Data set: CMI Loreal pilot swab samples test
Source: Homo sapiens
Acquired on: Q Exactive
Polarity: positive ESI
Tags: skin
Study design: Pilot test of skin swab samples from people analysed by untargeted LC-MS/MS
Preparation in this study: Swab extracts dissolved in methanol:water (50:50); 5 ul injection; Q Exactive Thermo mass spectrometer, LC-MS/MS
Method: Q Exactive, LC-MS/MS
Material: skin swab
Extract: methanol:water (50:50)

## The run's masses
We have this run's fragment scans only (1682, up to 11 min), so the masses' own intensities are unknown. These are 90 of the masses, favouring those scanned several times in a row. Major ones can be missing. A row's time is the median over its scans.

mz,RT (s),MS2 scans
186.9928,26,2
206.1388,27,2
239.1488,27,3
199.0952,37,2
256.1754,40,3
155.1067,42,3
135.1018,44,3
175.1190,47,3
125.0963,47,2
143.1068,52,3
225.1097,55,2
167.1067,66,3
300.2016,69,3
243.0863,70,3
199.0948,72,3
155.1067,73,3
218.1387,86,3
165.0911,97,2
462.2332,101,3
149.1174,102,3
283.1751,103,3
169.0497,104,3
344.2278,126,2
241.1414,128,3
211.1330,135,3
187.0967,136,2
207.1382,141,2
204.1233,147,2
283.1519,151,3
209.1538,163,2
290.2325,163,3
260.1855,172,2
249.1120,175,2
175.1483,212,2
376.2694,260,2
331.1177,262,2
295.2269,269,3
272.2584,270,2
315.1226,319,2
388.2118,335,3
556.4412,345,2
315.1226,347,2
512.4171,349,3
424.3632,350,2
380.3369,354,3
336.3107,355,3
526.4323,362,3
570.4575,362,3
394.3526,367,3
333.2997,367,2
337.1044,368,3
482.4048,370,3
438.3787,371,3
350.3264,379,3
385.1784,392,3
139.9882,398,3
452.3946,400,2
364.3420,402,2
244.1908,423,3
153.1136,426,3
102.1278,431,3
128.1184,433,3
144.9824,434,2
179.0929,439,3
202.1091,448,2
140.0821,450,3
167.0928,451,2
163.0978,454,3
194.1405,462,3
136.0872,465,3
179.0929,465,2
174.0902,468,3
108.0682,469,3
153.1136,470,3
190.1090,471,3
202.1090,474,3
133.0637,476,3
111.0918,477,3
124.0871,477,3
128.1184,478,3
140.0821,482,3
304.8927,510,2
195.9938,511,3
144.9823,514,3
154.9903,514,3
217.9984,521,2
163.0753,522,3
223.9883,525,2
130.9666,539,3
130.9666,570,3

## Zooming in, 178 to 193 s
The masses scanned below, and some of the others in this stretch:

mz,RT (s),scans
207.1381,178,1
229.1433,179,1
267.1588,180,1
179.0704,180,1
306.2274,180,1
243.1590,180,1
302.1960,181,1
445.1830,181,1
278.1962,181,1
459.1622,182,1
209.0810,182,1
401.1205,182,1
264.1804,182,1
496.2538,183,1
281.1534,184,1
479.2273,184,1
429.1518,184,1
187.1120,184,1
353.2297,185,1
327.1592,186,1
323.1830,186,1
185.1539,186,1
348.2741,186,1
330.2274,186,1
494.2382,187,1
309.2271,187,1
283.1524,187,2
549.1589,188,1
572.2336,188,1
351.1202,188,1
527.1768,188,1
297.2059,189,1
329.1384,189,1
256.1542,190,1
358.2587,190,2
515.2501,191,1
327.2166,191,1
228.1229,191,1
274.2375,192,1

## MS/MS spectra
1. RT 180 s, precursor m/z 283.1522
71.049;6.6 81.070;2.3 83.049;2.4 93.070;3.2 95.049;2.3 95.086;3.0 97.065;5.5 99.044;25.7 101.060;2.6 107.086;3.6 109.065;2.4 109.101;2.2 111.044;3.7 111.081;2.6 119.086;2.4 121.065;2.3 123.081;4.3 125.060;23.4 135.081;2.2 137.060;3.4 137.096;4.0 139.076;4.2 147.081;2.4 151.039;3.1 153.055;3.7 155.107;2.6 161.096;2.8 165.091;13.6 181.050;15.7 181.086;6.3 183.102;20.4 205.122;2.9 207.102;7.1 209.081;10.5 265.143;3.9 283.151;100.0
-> Best ion formula, uncertain: C13H24NaO5+. This ion alone may not settle the call. (p = 0.57).
Annotated peaks:
- 283.151 C13H24NaO5+ precursor
- 205.122 C13H17O2+
- 183.102 C10H15O3+
- 181.086 C10H13O3+
- 165.091 C10H13O2+
- 161.096 C11H13O+
- 155.107 C9H15O2+
- 153.055 C8H9O3+
- 147.081 C10H11O+
- 139.076 C8H11O2+
- 137.096 C9H13O+
- 137.060 C8H9O2+
- 135.081 C9H11O+
- 125.060 C7H9O2+
- 123.081 C8H11O+
- 121.065 C8H9O+
- 119.086 C9H11+
- 111.081 C7H11O+
- 111.044 C6H7O2+
- 109.101 C8H13+
- 109.065 C7H9O+
- 107.086 C8H11+
- 101.060 C5H9O2+
- 99.044 C5H7O2+
- 97.065 C6H9O+
- 95.086 C7H11+
- 95.049 C6H7O+
- 93.070 C7H9+
- 83.049 C5H7O+
- 81.070 C6H9+
- 71.049 C4H7O+

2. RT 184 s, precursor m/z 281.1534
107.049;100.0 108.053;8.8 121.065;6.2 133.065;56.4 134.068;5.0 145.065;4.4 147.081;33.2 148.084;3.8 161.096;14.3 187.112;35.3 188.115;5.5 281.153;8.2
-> Composition C19H21O2+; not identified further. (p = 0.98).
Annotated peaks:
- 281.153 C19H21O2+ precursor
- 187.112 C13H15O+ (C6H6O lost)
- 161.096 C11H13O+
- 147.081 C10H11O+
- 145.065 C10H9O+
- 133.065 C9H9O+
- 121.065 C8H9O+
- 107.049 C7H7O+

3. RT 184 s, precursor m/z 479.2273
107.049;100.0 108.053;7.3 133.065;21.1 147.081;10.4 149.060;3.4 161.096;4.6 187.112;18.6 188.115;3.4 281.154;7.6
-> Tentatively OCC1OC(OC(CCc2ccc(O)cc2)CC(O)CCc2ccc(O)cc2)C(O)C(O)C1O or a related isomer (C25H34O9, [M+H]+). (p = 0.61).
Annotated peaks:
- 281.154 C19H21O2+
- 187.112 C13H15O+
- 161.096 C11H13O+
- 147.081 C10H11O+
- 133.065 C9H9O+
- 107.049 C7H7O+

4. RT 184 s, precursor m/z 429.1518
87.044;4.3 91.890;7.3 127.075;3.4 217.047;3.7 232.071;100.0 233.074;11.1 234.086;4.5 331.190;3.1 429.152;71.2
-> [M+Na]+ of C21H26O8; best candidate, uncertain: COc1cc(C(O)C(CO)Oc2c(OC)cc(C=CCO)cc2OC)ccc1O. (p = 0.57).
Ranked candidates for C21H26O8 [M+Na]+:
- 0.57 COc1cc(C(O)C(CO)Oc2c(OC)cc(C=CCO)cc2OC)ccc1O
- 0.04 COc1ccc(C(O)C(CO)Oc2c(OC)cc(C=CCO)cc2OC)cc1O
- 0.39 other
Annotated peaks:
- 429.152 C21H26NaO8+ precursor
- 232.071 C11H13NaO4+•
- 87.044 C4H7O2+

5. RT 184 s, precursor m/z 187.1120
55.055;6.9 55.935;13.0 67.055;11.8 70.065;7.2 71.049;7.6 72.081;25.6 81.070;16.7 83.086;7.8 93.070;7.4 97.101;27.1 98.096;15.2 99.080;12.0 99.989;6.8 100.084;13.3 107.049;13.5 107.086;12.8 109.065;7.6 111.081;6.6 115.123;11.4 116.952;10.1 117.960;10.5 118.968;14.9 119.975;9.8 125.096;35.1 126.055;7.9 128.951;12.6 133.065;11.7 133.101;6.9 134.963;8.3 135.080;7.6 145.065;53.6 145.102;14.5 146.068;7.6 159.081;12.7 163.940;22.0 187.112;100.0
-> Mass differences fit C2H4 to 159.081, C2H2O to 145.102, C3H6 to 145.065, C6H6 to 109.065. Fragments with one fitting formula: 145.102 C11H13+, 135.080 C9H11O+, 133.101 C10H13+, 115.123 C6H15N2+, 109.065 C7H9O+, 107.086 C8H11+, 107.049 C7H7O+, 93.070 C7H9+, 81.070 C6H9+, 67.055 C5H7+, 55.055 C4H7+. Formula: undetermined. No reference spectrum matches.

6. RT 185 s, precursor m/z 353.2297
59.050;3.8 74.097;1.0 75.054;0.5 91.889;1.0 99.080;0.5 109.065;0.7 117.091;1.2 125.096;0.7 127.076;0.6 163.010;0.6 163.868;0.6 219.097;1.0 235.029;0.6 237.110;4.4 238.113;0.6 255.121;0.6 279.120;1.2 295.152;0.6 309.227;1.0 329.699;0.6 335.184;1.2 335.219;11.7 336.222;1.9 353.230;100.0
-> Likely formula C18H34O5 ([M+Na]+, ion C18H34NaO5+). This ion alone may not settle the call. (p = 0.87).
Annotated peaks:
- 353.230 C18H34NaO5+ precursor
- 335.219 C18H32NaO4+ (H2O lost)
- 295.152 C14H24NaO5+ (C4H10 lost)
- 255.121 C11H20NaO5+ (C7H14 lost)
- 237.110 C11H18NaO4+
- 127.076 C7H11O2+
- 125.096 C8H13O+
- 117.091 C6H13O2+
- 109.065 C7H9O+
- 99.080 C6H11O+
- 59.050 C3H7O+

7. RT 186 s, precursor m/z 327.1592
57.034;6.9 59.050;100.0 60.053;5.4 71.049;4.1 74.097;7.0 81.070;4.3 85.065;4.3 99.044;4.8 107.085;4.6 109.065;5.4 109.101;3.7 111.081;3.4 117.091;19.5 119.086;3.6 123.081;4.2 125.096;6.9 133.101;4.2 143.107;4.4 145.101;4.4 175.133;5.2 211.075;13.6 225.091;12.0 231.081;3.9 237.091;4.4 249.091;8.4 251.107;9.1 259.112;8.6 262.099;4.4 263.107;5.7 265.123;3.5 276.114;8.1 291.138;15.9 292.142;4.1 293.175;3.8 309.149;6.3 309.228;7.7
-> Composition C20H23O4+; not identified further. (p = 0.99).
Annotated peaks:
- 309.149 C20H21O3+ (H2O lost)
- 291.138 C20H19O2+ (2 H2O lost)
- 263.107 C18H15O2+
- 259.112 C19H15O+
- 251.107 C17H15O2+ (C3H8O2 lost)
- 249.091 C17H13O2+
- 237.091 C16H13O2+ (C4H10O2 lost)
- 225.091 C15H13O2+
- 211.075 C14H11O2+
- 145.101 C11H13+
- 143.107 C8H15O2+
- 133.101 C10H13+
- 125.096 C8H13O+
- 123.081 C8H11O+
- 117.091 C6H13O2+
- 109.065 C7H9O+
- 107.085 C8H11+
- 99.044 C5H7O2+
- 85.065 C5H9O+
- 81.070 C6H9+
- 71.049 C4H7O+
- 59.050 C3H7O+
- 57.034 C3H5O+

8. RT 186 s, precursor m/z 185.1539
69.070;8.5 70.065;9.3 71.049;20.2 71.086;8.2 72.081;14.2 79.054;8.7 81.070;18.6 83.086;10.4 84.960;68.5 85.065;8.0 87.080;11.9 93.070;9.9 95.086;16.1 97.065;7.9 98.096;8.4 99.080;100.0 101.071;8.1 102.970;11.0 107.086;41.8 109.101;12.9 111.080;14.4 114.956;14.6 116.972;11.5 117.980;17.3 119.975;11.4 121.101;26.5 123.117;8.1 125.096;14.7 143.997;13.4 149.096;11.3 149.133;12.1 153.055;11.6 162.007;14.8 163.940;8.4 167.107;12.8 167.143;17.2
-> Likely formula C11H20O2 ([M+H]+, ion C11H21O2+). (p = 0.92).
Annotated peaks:
- 167.143 C11H19O+ (H2O lost)
- 149.133 C11H17+ (2 H2O lost)
- 125.096 C8H13O+ (C3H8O lost)
- 123.117 C9H15+ (C2H6O2 lost)
- 121.101 C9H13+
- 111.080 C7H11O+ (C4H10O lost)
- 109.101 C8H13+ (C3H8O2 lost)
- 107.086 C8H11+
- 99.080 C6H11O+ (C5H10O lost)
- 97.065 C6H9O+ (C5H12O lost)
- 95.086 C7H11+ (C4H10O2 lost)
- 93.070 C7H9+
- 87.080 C5H11O+ (C6H10O lost)
- 85.065 C5H9O+
- 83.086 C6H11+
- 81.070 C6H9+
- 79.054 C6H7+
- 71.086 C5H11+
- 71.049 C4H7O+
- 69.070 C5H9+

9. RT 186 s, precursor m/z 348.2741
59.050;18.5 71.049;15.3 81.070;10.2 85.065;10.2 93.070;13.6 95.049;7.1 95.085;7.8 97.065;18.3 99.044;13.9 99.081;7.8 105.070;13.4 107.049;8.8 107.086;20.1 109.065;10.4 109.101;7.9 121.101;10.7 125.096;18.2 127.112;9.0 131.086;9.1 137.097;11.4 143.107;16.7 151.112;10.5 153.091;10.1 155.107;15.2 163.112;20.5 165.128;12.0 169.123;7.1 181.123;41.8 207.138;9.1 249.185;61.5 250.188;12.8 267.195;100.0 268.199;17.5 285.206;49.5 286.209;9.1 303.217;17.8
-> Appears at about the same time as scan 6, and together they fit one molecule, C18H34O5, as [M+Na]+ there and [M+NH4]+ here. So this ion is probably C18H38NO5+.
Annotated peaks:
- 303.217 C16H31O5+ (C2H7N lost)
- 285.206 C16H29O4+
- 267.195 C16H27O3+
- 249.185 C16H25O2+
- 181.123 C11H17O2+
- 169.123 C10H17O2+
- 165.128 C11H17O+
- 163.112 C11H15O+
- 155.107 C9H15O2+
- 153.091 C9H13O2+
- 151.112 C10H15O+
- 143.107 C8H15O2+
- 137.097 C9H13O+
- 131.086 C10H11+
- 127.112 C8H15O+
- 125.096 C8H13O+
- 121.101 C9H13+
- 109.101 C8H13+
- 109.065 C7H9O+
- 107.086 C8H11+
- 107.049 C7H7O+
- 105.070 C8H9+
- 99.081 C6H11O+
- 99.044 C5H7O2+
- 97.065 C6H9O+
- 95.085 C7H11+
- 95.049 C6H7O+
- 93.070 C7H9+
- 85.065 C5H9O+
- 81.070 C6H9+
- 71.049 C4H7O+
- 59.050 C3H7O+

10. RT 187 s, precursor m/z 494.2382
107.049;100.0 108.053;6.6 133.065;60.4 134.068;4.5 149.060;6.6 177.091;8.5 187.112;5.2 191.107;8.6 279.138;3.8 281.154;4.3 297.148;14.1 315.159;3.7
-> Neutral formula C25H32O9 ([M+NH4]+); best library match 1,7-bis(4-hydroxyphenyl)-5-[(2R,3R,4S,5S,6R)-3,4,5-trihydroxy-6-(hydroxymethyl)oxan-2-yl]oxyheptan-3-one, SMILES O=C(CCc1ccc(O)cc1)CC(CCc1ccc(O)cc1)OC1OC(CO)C(O)C(O)C1O. No standard was run, so an isomer is possible. Class: Phenylpropanoids and polyketides > Diarylheptanoids.
Annotated peaks:
- 315.159 C19H23O4+
- 297.148 C19H21O3+
- 191.107 C12H15O2+
- 177.091 C11H13O2+
- 149.060 C9H9O2+
- 133.065 C9H9O+
- 107.049 C7H7O+

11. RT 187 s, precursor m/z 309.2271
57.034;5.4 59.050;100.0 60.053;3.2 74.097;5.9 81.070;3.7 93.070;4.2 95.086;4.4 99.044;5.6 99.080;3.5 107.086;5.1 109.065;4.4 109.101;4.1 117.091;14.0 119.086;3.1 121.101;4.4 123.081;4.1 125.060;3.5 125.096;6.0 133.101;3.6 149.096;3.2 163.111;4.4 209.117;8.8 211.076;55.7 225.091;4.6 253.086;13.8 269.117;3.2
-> Likely formula C15H32O6 ([M+H]+, ion C15H33O6+). (p = 0.92).
Annotated peaks:
- 163.111 C11H15O+
- 125.096 C8H13O+
- 123.081 C8H11O+
- 121.101 C9H13+
- 117.091 C6H13O2+
- 109.101 C8H13+
- 109.065 C7H9O+
- 107.086 C8H11+
- 99.044 C5H7O2+
- 95.086 C7H11+
- 93.070 C7H9+
- 59.050 C3H7O+
- 57.034 C3H5O+

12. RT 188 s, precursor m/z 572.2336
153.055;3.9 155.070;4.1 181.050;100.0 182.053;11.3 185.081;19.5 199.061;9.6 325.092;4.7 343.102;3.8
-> Likely formula C26H34O13 ([M+NH4]+, ion C26H38NO13+). (p = 0.98). Likely class: Tannins.
Ranked candidates for C26H34O13 [M+NH4]+:
- 0.08 COc1cc(C(=O)OCC2OC(Oc3c(OC)cc(CCCO)cc3OC)C(O)C(O)C2O)cc(OC)c1O (in silico)
- 0.03 COc1cc(C(=O)OCC2OC(Oc3c(OC)cc(CC(C)O)cc3OC)C(O)C(O)C2O)cc(OC)c1O (in silico)
- 0.89 other
Annotated peaks:
- 325.092 C15H17O8+
- 199.061 C9H11O5+
- 185.081 C9H13O4+
- 181.050 C9H9O4+
- 155.070 C8H11O3+

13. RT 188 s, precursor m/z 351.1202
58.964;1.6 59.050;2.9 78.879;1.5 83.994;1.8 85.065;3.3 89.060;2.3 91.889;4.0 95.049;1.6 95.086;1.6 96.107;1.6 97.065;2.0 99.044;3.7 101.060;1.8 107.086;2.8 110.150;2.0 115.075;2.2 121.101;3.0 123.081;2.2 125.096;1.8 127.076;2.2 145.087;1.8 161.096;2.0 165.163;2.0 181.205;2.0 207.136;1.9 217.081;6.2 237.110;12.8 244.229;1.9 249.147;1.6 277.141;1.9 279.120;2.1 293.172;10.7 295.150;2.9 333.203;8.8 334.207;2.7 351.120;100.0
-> Best ion formula, uncertain: C19H20NaO5+.

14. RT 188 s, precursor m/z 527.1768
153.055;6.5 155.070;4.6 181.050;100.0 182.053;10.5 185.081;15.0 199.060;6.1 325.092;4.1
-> Tentatively COc1cc(C(=O)OCC2OC(Oc3cc(OC)c(OC)c(OC)c3)C(O)C(O)C2O)cc(OC)c1O or a related isomer (C24H30O13, [M+H]+). (p = 0.53). Likely class: Tannins.
Ranked candidates for C24H30O13 [M+H]+:
- 0.12 COc1cc(C(=O)OCC2OC(Oc3cc(OC)c(OC)c(OC)c3)C(O)C(O)C2O)cc(OC)c1O
- 0.04 COc1cc(OC)c(OC2OC(COC(=O)c3cc(OC)c(O)c(OC)c3)C(O)C(O)C2O)c(OC)c1 (in silico)
- 0.84 other
Annotated peaks:
- 325.092 C15H17O8+
- 199.060 C9H11O5+
- 185.081 C9H13O4+
- 181.050 C9H9O4+
- 155.070 C8H11O3+
- 153.055 C8H9O3+

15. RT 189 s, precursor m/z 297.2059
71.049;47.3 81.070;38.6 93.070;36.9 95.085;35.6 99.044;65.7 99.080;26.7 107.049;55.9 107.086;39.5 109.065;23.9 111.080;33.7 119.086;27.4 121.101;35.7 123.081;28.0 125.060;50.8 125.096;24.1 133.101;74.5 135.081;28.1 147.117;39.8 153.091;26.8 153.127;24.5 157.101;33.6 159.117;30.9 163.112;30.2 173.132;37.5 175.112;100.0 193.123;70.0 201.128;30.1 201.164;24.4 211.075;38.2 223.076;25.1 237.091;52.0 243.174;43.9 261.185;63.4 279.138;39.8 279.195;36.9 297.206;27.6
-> Likely formula C17H28O4 ([M+H]+, ion C17H29O4+). (p = 0.75).
Ranked candidates for C17H28O4 [M+H]+:
- 0.11 Albocycline K3, CC1=CC=CC(C)(O)CCC(=O)OC(C)C(C)CCC1O
- 0.07 2,3-dihydrocineromycin B, CC1=CCCC(C)C(C)OC(=O)CCC(C)(O)C=CC1O
- 0.82 other
Annotated peaks:
- 297.206 C17H29O4+ precursor
- 279.195 C17H27O3+ (H2O lost)
- 261.185 C17H25O2+ (2 H2O lost)
- 243.174 C17H23O+ (3 H2O lost)
- 201.164 C15H21+
- 201.128 C14H17O+
- 193.123 C12H17O2+
- 163.112 C11H15O+
- 159.117 C12H15+
- 157.101 C12H13+
- 153.127 C10H17O+
- 153.091 C9H13O2+
- 147.117 C11H15+
- 135.081 C9H11O+
- 133.101 C10H13+
- 125.096 C8H13O+
- 125.060 C7H9O2+
- 123.081 C8H11O+
- 121.101 C9H13+
- 119.086 C9H11+
- 111.080 C7H11O+
- 109.065 C7H9O+
- 107.086 C8H11+
- 107.049 C7H7O+
- 99.080 C6H11O+
- 99.044 C5H7O2+
- 95.085 C7H11+
- 93.070 C7H9+
- 81.070 C6H9+
- 71.049 C4H7O+

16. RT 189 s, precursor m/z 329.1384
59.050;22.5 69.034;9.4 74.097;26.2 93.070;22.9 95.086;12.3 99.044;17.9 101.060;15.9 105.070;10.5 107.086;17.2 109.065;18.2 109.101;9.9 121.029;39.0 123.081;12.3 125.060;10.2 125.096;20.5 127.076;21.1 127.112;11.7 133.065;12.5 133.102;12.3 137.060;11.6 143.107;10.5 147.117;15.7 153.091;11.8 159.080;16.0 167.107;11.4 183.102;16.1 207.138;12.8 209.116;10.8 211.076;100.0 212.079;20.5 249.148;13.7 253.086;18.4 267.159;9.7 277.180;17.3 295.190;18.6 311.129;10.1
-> Composition C19H21O5+; not identified further. (p = 0.99).
Annotated peaks:
- 253.086 C16H13O3+ (C3H8O2 lost)
- 211.076 C14H11O2+
- 209.116 C12H17O3+
- 183.102 C10H15O3+
- 167.107 C10H15O2+
- 159.080 C11H11O+
- 153.091 C9H13O2+
- 147.117 C11H15+
- 143.107 C8H15O2+
- 137.060 C8H9O2+
- 133.102 C10H13+
- 133.065 C9H9O+
- 127.112 C8H15O+
- 127.076 C7H11O2+
- 125.096 C8H13O+
- 125.060 C7H9O2+
- 123.081 C8H11O+
- 121.029 C7H5O2+
- 109.101 C8H13+
- 109.065 C7H9O+
- 107.086 C8H11+
- 105.070 C8H9+
- 101.060 C5H9O2+
- 99.044 C5H7O2+
- 95.086 C7H11+
- 93.070 C7H9+
- 69.034 C4H5O+
- 59.050 C3H7O+

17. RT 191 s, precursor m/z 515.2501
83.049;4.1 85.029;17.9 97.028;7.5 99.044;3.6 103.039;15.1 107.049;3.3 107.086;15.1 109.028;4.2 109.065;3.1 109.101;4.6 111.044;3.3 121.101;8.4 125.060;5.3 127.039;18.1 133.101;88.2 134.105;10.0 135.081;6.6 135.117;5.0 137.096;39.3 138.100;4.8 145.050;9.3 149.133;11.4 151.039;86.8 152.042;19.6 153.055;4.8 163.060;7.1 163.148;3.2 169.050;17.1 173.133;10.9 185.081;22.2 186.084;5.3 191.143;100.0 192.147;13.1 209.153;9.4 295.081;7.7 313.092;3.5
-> Likely formula C25H38O11 ([M+H]+, ion C25H39O11+). (p = 0.97). Likely class: Saccharolipids.
Ranked candidates for C25H38O11 [M+H]+:
- 0.08 CC1=CC(=O)CC(C)(C)C1C=CC(C)OC1OC(CO)C(O)C(OC(=O)CC(C)(O)CC(=O)O)C1O (in silico)
- 0.07 CC1=CC(=O)CC(C)(C)C1C=CC(C)OC1OC(COC(=O)CC(C)(O)CC(=O)O)C(O)C(O)C1O (in silico)
- 0.85 other
Annotated peaks:
- 295.081 C14H15O7+
- 209.153 C13H21O2+
- 191.143 C13H19O+
- 185.081 C9H13O4+
- 173.133 C13H17+
- 169.050 C8H9O4+
- 163.060 C6H11O5+
- 153.055 C8H9O3+
- 151.039 C8H7O3+
- 149.133 C11H17+
- 145.050 C6H9O4+
- 137.096 C9H13O+
- 135.117 C10H15+
- 135.081 C9H11O+
- 133.101 C10H13+
- 127.039 C6H7O3+
- 125.060 C7H9O2+
- 121.101 C9H13+
- 109.101 C8H13+
- 109.028 C6H5O2+
- 107.086 C8H11+
- 103.039 C4H7O3+
- 97.028 C5H5O2+
- 85.029 C4H5O2+
- 83.049 C5H7O+

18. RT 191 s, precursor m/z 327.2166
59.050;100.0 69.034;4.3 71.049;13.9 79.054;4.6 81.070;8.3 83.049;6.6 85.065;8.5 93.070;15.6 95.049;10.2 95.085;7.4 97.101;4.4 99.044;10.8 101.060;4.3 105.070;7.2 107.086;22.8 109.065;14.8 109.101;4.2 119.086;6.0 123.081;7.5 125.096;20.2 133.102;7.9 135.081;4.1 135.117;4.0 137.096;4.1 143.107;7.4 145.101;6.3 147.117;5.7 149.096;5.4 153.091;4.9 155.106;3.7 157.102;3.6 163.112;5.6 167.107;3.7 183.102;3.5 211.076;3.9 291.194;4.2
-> Likely formula C18H30O5 ([M+H]+, ion C18H31O5+). (p = 0.84).
Annotated peaks:
- 163.112 C11H15O+
- 153.091 C9H13O2+
- 149.096 C10H13O+
- 147.117 C11H15+
- 145.101 C11H13+
- 143.107 C8H15O2+
- 137.096 C9H13O+
- 135.081 C9H11O+
- 133.102 C10H13+
- 125.096 C8H13O+
- 123.081 C8H11O+
- 119.086 C9H11+
- 109.101 C8H13+
- 109.065 C7H9O+
- 107.086 C8H11+
- 105.070 C8H9+
- 101.060 C5H9O2+
- 99.044 C5H7O2+
- 97.101 C7H13+
- 95.085 C7H11+
- 95.049 C6H7O+
- 93.070 C7H9+
- 85.065 C5H9O+
- 83.049 C5H7O+
- 81.070 C6H9+
- 79.054 C6H7+
- 71.049 C4H7O+
- 69.034 C4H5O+
- 59.050 C3H7O+

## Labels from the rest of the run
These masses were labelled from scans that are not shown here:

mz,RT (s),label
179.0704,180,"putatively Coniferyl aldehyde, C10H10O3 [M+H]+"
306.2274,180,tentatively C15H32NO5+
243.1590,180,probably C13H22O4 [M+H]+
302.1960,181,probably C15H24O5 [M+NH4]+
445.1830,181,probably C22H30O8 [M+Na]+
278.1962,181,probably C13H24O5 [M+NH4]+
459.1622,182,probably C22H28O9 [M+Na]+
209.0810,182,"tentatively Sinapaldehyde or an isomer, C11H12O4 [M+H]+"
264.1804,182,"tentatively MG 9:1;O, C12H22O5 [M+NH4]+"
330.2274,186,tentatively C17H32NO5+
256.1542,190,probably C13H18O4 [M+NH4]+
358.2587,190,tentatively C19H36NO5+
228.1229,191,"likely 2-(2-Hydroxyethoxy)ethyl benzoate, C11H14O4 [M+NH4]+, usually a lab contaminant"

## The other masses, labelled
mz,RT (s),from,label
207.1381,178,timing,probably [M+H-2H2O]+ of the molecule that gives 243.1590 (C13H22O4)
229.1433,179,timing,probably [M+H-H2O]+ of the molecule that gives 264.1804 (tentatively MG 9:1;O)
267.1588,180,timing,probably [M+H-H2O]+ of the molecule that gives 302.1960 (C15H24O5)
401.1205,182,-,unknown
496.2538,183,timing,probably [M+NH4]+ of the molecule that gives 479.2273 (C25H34O9)
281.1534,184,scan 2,C19H21O2+
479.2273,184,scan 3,"tentatively OCC1OC(OC(CCc2ccc(O)cc2)CC(O)CCc2ccc(O)cc2)C(O)C(O)C1O or an isomer, C25H34O9 [M+H]+"
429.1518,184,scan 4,"tentatively COc1cc(C(O)C(CO)Oc2c(OC)cc(C=CCO)cc2OC)ccc1O, C21H26O8 [M+Na]+"
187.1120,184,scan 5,unknown
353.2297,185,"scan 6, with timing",probably [M+Na]+ of the molecule that gives 348.2741 (C18H34O5)
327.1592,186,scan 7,C20H23O4+
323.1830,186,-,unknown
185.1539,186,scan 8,probably C11H20O2 [M+H]+
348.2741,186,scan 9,probably C18H34O5 [M+NH4]+
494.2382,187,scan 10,"putatively 1,7-bis(4-hydroxyphenyl)-5-[(2R,3R,4S,5S,6R)-3,4,5-trihydroxy-6-(hydroxymethyl)oxan-2-yl]oxyheptan-3-one or an isomer, C25H32O9 [M+NH4]+"
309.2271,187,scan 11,probably C15H32O6 [M+H]+
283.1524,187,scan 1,tentatively C13H24NaO5+
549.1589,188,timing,probably [M+Na]+ of the molecule that gives 527.1768 (C24H30O13)
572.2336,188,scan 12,probably C26H34O13 [M+NH4]+
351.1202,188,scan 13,tentatively C19H20NaO5+
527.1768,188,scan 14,"tentatively COc1cc(C(=O)OCC2OC(Oc3cc(OC)c(OC)c(OC)c3)C(O)C(O)C2O)cc(OC)c1O or an isomer, C24H30O13 [M+H]+"
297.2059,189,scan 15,probably C17H28O4 [M+H]+
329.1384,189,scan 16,C19H21O5+
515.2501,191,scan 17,probably C25H38O11 [M+H]+
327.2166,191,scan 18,probably C18H30O5 [M+H]+
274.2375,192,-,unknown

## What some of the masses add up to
- At 180 s, 2 masses probably come from one molecule, C13H22O4: 243.1590 [M+H]+ and 207.1381 [M+H-2H2O]+.
- At 181 s, 2 masses probably come from one molecule, C15H24O5: 302.1960 [M+NH4]+ and 267.1588 [M+H-H2O]+.
- At 182 s, 2 masses probably come from one molecule, tentatively MG 9:1;O (C12H22O5): 264.1804 [M+NH4]+ and 229.1433 [M+H-H2O]+.
- At 184 s, 2 masses probably come from one molecule, tentatively OCC1OC(OC(CCc2ccc(O)cc2)CC(O)CCc2ccc(O)cc2)C(O)C(O)C1O or an isomer (C25H34O9): 479.2273 [M+H]+ and 496.2538 [M+NH4]+.
- At 186 s, 2 masses probably come from one molecule, C18H34O5: 348.2741 [M+NH4]+ and 353.2297 [M+Na]+.
- At 188 s, 2 masses probably come from one molecule, tentatively COc1cc(C(=O)OCC2OC(Oc3cc(OC)c(OC)c(OC)c3)C(O)C(O)C2O)cc(OC)c1O or an isomer (C24H30O13): 527.1768 [M+H]+ and 549.1589 [M+Na]+.